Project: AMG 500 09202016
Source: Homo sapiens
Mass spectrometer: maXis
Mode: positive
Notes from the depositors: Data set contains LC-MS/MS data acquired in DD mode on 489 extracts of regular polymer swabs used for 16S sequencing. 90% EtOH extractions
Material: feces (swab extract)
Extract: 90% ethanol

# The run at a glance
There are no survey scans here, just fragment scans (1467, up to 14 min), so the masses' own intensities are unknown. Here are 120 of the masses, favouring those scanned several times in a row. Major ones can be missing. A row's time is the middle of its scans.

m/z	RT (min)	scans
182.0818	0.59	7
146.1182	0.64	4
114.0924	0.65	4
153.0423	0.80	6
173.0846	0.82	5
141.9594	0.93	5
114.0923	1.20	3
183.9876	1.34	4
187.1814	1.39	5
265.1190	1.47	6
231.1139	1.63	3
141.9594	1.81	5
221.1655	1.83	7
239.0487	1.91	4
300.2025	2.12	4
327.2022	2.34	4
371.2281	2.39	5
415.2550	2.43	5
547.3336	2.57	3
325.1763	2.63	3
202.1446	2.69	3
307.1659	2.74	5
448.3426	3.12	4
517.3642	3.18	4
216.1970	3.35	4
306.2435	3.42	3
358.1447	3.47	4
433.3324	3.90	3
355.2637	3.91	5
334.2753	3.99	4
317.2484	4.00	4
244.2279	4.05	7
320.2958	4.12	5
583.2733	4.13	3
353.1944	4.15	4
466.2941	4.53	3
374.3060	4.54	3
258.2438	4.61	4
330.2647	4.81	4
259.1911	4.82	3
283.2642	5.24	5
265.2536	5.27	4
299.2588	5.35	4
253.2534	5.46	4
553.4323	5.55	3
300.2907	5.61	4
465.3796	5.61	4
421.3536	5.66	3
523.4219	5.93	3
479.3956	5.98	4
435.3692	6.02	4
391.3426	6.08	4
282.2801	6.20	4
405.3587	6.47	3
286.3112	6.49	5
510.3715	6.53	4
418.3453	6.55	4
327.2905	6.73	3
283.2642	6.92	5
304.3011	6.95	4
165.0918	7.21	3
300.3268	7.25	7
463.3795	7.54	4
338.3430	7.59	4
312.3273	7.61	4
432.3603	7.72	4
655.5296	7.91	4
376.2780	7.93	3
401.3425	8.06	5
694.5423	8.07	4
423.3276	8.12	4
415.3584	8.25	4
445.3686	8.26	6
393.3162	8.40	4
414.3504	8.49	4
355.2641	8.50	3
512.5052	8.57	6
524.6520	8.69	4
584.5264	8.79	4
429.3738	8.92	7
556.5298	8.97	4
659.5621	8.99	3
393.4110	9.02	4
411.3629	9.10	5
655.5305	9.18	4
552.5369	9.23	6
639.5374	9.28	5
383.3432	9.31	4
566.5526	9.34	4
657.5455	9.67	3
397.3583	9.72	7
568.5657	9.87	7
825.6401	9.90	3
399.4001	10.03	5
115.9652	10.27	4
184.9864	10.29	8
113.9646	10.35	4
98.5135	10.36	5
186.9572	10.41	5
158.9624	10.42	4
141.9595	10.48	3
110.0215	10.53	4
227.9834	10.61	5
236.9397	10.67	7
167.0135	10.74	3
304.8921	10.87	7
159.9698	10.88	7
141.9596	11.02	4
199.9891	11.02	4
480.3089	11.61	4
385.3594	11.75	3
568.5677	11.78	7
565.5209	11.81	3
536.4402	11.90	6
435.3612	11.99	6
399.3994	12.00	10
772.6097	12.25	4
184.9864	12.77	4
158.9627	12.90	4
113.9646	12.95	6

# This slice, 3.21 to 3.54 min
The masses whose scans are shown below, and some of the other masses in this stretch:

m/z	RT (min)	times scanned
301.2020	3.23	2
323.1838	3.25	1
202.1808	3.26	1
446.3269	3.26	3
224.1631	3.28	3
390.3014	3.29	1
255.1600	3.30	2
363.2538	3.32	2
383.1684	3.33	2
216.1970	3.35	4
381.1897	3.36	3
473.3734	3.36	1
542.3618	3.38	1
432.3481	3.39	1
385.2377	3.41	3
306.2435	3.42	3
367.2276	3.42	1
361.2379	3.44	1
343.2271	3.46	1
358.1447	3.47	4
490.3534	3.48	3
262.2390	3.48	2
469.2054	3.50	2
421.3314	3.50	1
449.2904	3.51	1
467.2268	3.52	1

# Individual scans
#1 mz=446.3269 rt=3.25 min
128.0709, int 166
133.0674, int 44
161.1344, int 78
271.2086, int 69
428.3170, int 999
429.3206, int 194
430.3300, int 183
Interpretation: Fragments: 428.3170 C27H42NO3+, 128.0709 C6H10NO2+. Ion formula C27H44NO4+; adduct and structure open. (p = 1.00) Class: Steroids and steroid derivatives.

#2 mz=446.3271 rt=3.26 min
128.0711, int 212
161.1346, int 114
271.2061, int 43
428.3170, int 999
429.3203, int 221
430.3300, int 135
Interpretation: Ion formula C27H44NO4+; adduct and structure open. (p = 1.00) Class: Steroids and steroid derivatives.

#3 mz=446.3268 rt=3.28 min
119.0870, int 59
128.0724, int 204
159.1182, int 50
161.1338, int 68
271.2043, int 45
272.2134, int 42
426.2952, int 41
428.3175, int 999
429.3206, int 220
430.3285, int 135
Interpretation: Fragment formulas: 428.3175 C27H42NO3+, 161.1338 C12H17+, 159.1182 C12H15+, 119.0870 C9H11+. Ion formula C27H44NO4+; adduct and structure open. (p = 1.00) Class: Steroids and steroid derivatives.

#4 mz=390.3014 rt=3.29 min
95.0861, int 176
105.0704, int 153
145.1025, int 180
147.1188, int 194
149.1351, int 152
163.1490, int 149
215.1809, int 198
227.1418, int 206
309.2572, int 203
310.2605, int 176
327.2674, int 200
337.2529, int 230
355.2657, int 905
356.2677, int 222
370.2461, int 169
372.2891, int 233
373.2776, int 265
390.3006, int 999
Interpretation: Ion formula C24H40NO3+; adduct and structure open. (p = 0.99) Class: Steroids and steroid derivatives.

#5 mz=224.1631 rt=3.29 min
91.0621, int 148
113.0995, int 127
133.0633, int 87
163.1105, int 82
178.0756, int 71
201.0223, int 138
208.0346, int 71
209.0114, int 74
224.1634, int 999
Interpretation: Tentative composition C11H23NNaO2+. This ion alone may not settle the call.

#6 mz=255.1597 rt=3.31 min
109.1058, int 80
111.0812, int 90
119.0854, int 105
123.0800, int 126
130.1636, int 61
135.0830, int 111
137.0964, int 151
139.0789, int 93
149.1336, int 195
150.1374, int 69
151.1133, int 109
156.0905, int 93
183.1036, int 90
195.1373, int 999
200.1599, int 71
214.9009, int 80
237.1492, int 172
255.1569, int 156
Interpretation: Losses from the precursor: H2O to 237.1492. Tentative composition C14H23O4+.

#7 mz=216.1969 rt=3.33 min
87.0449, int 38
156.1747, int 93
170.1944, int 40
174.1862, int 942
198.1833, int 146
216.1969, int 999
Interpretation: Losses from the precursor: C2H2O to 174.1862. C12H26NO2+; most likely C12H25NO2 as [M+H]+. No structure assigned. This scan alone may not settle the call. (p = 0.83).
Chance of each structure for C12H25NO2 [M+H]+:
- CC(=O)NCCCCCCCCCCO (in silico) (12%)
- CCCCCCCCN(CCO)C(C)=O (in silico) (3%)
- none of these (85%)

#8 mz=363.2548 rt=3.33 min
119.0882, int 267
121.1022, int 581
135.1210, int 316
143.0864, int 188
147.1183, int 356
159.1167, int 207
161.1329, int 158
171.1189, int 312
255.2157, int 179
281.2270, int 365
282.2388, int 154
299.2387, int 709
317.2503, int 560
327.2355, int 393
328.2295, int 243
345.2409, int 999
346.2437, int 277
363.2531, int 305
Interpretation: Losses from the precursor: 2 H2O to 327.2355, CH2O2 to 317.2503, CH2O2 + H2O to 299.2387. Ion formula C22H35O4+; adduct and structure open.

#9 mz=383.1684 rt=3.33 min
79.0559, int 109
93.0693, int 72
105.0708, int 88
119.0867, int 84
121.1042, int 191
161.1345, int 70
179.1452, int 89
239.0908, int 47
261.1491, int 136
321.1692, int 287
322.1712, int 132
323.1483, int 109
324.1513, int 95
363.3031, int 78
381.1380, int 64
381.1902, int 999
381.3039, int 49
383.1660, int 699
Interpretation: Losses from the precursor: C2H4O2 to 323.1483. Small ions: 119.0867 C9H11+, 105.0708 C8H9+. Formula: undetermined. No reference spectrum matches.

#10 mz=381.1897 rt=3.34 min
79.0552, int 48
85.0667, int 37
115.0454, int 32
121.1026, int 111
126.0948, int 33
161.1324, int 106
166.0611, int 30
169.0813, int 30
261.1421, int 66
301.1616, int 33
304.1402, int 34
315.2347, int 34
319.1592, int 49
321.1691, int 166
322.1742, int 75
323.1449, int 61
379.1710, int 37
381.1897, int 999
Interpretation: Losses from the precursor: C2H4O2 to 321.1691. Small ions: 121.1026 C9H13+, 79.0552 C6H7+. Formula: undetermined. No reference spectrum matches.

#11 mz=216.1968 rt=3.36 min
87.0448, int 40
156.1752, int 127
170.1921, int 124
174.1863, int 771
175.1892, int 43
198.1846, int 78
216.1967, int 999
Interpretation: Assigned ions: 174.1863 C10H24NO+, 156.1752 C10H22N+. C12H26NO2+; most likely C12H25NO2 as [M+H]+. No structure assigned. (p = 0.98). Class: Carboxylic acids and derivatives.
Chance of each structure for C12H25NO2 [M+H]+:
- CCCCCCCCN(CCO)C(C)=O (in silico) (20%)
- none of these (80%)

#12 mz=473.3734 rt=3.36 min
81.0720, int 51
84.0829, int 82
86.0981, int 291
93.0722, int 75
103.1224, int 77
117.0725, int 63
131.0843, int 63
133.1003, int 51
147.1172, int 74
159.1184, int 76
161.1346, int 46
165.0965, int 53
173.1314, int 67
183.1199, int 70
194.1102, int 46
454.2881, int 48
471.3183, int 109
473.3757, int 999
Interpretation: Small ions: 159.1184 C12H15+, 147.1172 C11H15+. Formula: undetermined. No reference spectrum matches.

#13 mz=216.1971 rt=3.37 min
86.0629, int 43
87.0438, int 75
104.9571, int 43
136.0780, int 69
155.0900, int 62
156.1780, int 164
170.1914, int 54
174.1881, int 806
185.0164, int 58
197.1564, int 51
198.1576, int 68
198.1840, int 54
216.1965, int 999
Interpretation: Losses from the precursor: C2H2O to 174.1881. Ion formula C12H26NO2+; adduct and structure open. This scan alone may not settle the call.

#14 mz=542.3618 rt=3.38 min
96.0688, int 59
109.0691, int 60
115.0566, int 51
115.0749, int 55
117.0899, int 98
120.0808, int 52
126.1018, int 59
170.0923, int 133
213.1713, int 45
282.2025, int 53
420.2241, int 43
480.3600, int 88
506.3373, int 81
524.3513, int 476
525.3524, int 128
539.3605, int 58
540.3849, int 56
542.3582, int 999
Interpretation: Losses from the precursor: H2O to 524.3513. Small ions: 120.0808 C8H10N+. Formula: undetermined. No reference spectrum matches.

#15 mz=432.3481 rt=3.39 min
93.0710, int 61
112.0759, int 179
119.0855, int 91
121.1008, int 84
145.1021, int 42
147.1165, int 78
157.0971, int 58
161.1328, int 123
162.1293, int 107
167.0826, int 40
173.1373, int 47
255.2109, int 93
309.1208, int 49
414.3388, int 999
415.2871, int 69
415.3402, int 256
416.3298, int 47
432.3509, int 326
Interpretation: Ion formula C27H46NO3+; adduct and structure open. (p = 1.00)

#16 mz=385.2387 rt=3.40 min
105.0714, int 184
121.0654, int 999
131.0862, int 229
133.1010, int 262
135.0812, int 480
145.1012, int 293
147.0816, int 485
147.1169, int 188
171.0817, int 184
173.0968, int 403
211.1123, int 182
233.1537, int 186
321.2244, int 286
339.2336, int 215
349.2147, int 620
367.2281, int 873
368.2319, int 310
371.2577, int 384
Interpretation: C24H33O4+; most likely C24H32O4 as [M+H]+. No structure assigned. (p = 0.90).
Chance of each structure for C24H32O4 [M+H]+:
- CC(CCC(=O)O)C1CCC2C3CCC4=CC(=O)C=CC4(C)C3CC(=O)C12C (29%)
- CC12C=CC(=O)C=C1CCC1C2CCC2(C)C1C1CCC1C2(O)CCC(=O)O (7%)
- none of these (64%)

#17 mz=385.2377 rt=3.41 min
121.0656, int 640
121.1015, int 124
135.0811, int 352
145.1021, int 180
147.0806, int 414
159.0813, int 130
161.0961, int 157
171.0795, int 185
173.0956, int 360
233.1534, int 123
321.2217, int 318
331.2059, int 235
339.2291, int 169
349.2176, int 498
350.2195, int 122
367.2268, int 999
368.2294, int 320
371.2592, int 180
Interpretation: Losses from the precursor: 2 H2O to 349.2176, 3 H2O to 331.2059, CH2O2 + H2O to 321.2217. Assigned product ions: 349.2176 C24H29O2+, 147.0806 C10H11O+, 121.0656 C8H9O+. C24H33O4+; most likely C24H32O4 as [M+H]+. No structure assigned. (p = 0.93).
Chance of each structure for C24H32O4 [M+H]+:
- CC(CCC(=O)O)C1CCC2C3CCC4=CC(=O)C=CC4(C)C3CC(=O)C12C (29%)
- CC12C=CC(=O)C=C1CCC1C2CCC2(C)C1C1CCC1C2(O)CCC(=O)O (7%)
- none of these (64%)

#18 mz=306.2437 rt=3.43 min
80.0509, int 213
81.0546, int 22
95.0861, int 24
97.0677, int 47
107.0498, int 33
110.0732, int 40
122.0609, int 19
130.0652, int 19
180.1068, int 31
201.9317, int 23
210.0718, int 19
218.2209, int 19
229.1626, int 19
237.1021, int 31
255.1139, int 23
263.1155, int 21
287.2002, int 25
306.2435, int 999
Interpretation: Assigned product ions: 130.0652 C9H8N+, 122.0609 C7H8NO+, 107.0498 C7H7O+, 95.0861 C7H11+, 80.0509 C5H6N+. Tentative composition C19H32NO2+. (p = 0.84)

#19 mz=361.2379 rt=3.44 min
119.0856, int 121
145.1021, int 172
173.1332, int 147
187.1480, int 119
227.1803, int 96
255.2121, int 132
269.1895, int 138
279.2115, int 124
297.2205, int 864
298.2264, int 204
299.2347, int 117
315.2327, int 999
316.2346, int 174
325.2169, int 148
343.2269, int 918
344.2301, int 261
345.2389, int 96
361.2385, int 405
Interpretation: Assigned product ions: 343.2269 C22H31O3+, 315.2327 C21H31O2+, 145.1021 C11H13+. C22H33O4+; most likely C22H32O4 as [M+H]+. No structure assigned. (p = 0.97).
Chance of each structure for C22H32O4 [M+H]+:
- CC(C(=O)O)C1CCC2C3CCC4CC5CCC4(C)C3(O5)C(=O)CC12C (10%)
- CC(=O)C1(O)CCC2C3CC=C4CC(OC=O)CCC4(C)C3CCC21C (3%)
- CC(=O)C1(C(=O)O)CCC2C3CC=C4CC(O)CCC4(C)C3CCC21C (3%)
- none of these (84%)

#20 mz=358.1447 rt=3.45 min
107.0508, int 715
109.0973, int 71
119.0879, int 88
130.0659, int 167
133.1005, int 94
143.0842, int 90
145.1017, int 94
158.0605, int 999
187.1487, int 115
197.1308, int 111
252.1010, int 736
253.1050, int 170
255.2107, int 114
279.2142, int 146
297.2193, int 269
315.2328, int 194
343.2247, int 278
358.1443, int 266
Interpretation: Small ions: 145.1017 C11H13+, 130.0659 C9H8N+. Often a marker: 130.0659 (indole methylene); isomers are possible. Formula: undetermined. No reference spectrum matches.

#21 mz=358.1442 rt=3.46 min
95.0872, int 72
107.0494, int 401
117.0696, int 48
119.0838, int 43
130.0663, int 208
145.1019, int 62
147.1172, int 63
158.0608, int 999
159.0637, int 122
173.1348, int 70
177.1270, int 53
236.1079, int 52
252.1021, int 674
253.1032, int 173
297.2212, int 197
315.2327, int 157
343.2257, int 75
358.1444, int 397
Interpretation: Assigned product ions: 252.1021 C16H14NO2+, 236.1079 C16H14NO+, 158.0608 C10H8NO+, 145.1019 C11H13+, 130.0663 C9H8N+, 107.0494 C7H7O+. C23H20NO3+; most likely C23H19NO3 as [M+H]+. No structure assigned. (p = 0.79)

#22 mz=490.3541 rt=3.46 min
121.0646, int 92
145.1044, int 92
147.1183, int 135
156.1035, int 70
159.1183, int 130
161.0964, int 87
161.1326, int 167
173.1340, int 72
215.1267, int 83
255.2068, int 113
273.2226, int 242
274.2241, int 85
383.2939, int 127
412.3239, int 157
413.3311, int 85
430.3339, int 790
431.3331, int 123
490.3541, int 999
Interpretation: C29H48NO5+; most likely C29H47NO5 as [M+H]+. No structure assigned. (p = 0.91). Class: Steroids and steroid derivatives.
Chance of each structure for C29H47NO5 [M+H]+:
- CC(=O)OC1CC(CO)CNC12OC1CC3C4CCC5CC(O)CCC5(C)C4CCC3(C)C1C2C (in silico) (15%)
- CC(=O)OC1CCC2(C)C(CCC3C2CCC2(C)C3CC3OC4(NCC(CO)CC4O)C(C)C32)C1 (in silico) (3%)
- none of these (82%)

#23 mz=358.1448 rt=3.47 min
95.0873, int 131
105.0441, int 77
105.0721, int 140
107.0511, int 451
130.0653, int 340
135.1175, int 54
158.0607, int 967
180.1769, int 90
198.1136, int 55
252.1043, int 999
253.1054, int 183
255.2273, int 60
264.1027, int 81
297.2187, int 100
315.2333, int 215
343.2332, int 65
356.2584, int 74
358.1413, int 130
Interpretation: C23H20NO3+; most likely C23H19NO3 as [M+H]+. No structure assigned. This scan alone may not settle the call. (p = 0.79)

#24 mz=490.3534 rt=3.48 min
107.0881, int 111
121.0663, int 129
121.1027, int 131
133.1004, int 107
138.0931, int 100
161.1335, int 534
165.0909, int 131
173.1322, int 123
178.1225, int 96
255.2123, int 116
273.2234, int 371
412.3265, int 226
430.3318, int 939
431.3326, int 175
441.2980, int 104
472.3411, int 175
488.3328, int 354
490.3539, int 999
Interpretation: Losses from the precursor: C2H4O2 to 430.3318. Tentative composition C29H48NO5+. (p = 0.87). Class: Steroids and steroid derivatives.
Chance of each structure for C29H47NO5 [M+H]+:
- CC(=O)OC1CC2C3CCC4C(=O)C(O)CCC4(C)C3CCC2(C)C1C(C)C1NCC(C)CC1O (14%)
- none of these (86%)

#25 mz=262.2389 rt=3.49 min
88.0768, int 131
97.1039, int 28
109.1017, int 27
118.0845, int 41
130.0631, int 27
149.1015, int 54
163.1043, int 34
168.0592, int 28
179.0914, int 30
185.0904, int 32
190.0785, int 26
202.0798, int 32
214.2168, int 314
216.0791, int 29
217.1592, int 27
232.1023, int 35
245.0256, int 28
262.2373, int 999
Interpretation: Small ions: 88.0768 C4H10NO+. Candidate ion formulas, none certain: C14H32NO3+, score 0.11. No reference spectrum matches.

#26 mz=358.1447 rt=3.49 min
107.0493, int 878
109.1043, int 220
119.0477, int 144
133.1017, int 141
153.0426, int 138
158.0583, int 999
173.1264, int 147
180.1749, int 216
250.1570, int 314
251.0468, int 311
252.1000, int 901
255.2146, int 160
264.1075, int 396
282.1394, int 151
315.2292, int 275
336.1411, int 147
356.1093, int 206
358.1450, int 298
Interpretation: Ion formula C23H20NO3+; adduct and structure open. This scan alone may not settle the call. Some main peaks are unassigned, so the spectrum may be mixed.

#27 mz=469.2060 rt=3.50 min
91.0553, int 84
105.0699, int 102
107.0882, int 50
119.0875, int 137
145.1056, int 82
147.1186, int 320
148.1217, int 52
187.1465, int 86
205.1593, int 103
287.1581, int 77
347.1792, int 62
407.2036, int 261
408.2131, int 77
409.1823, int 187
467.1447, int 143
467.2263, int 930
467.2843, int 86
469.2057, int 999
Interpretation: Tentative composition C21H34NaO10+. This ion alone may not settle the call.

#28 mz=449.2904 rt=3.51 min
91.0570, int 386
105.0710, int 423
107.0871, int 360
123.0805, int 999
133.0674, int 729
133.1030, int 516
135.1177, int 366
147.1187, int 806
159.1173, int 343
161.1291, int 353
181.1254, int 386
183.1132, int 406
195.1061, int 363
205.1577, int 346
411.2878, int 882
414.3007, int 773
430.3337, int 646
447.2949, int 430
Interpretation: Small ions: 159.1173 C12H15+, 135.1177 C10H15+, 105.0710 C8H9+. Formula: undetermined. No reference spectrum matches.

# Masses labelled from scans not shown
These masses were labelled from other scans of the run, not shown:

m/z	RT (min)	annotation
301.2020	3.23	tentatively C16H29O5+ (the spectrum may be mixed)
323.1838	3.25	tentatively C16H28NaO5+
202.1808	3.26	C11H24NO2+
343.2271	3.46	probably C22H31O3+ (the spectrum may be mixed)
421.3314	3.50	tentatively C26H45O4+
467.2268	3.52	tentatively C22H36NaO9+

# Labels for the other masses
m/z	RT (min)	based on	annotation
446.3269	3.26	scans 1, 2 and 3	C27H44NO4+
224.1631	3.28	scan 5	tentatively C11H23NNaO2+
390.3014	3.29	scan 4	C24H40NO3+
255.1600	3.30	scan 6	tentatively C14H23O4+
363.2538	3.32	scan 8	probably C22H35O4+
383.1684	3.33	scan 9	unlabelled
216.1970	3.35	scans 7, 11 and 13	probably C12H25NO2 [M+H]+
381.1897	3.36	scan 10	unlabelled
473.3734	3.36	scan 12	unlabelled
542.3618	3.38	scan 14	unlabelled
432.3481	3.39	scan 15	C27H46NO3+
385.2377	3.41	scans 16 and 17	probably C24H32O4 [M+H]+
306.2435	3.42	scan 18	tentatively C19H32NO2+
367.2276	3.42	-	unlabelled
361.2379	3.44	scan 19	probably C22H32O4 [M+H]+
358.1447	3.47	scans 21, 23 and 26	probably C23H19NO3 [M+H]+
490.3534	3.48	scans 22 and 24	probably C29H47NO5 [M+H]+
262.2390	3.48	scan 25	unlabelled
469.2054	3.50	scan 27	tentatively C21H34NaO10+
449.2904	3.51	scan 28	unlabelled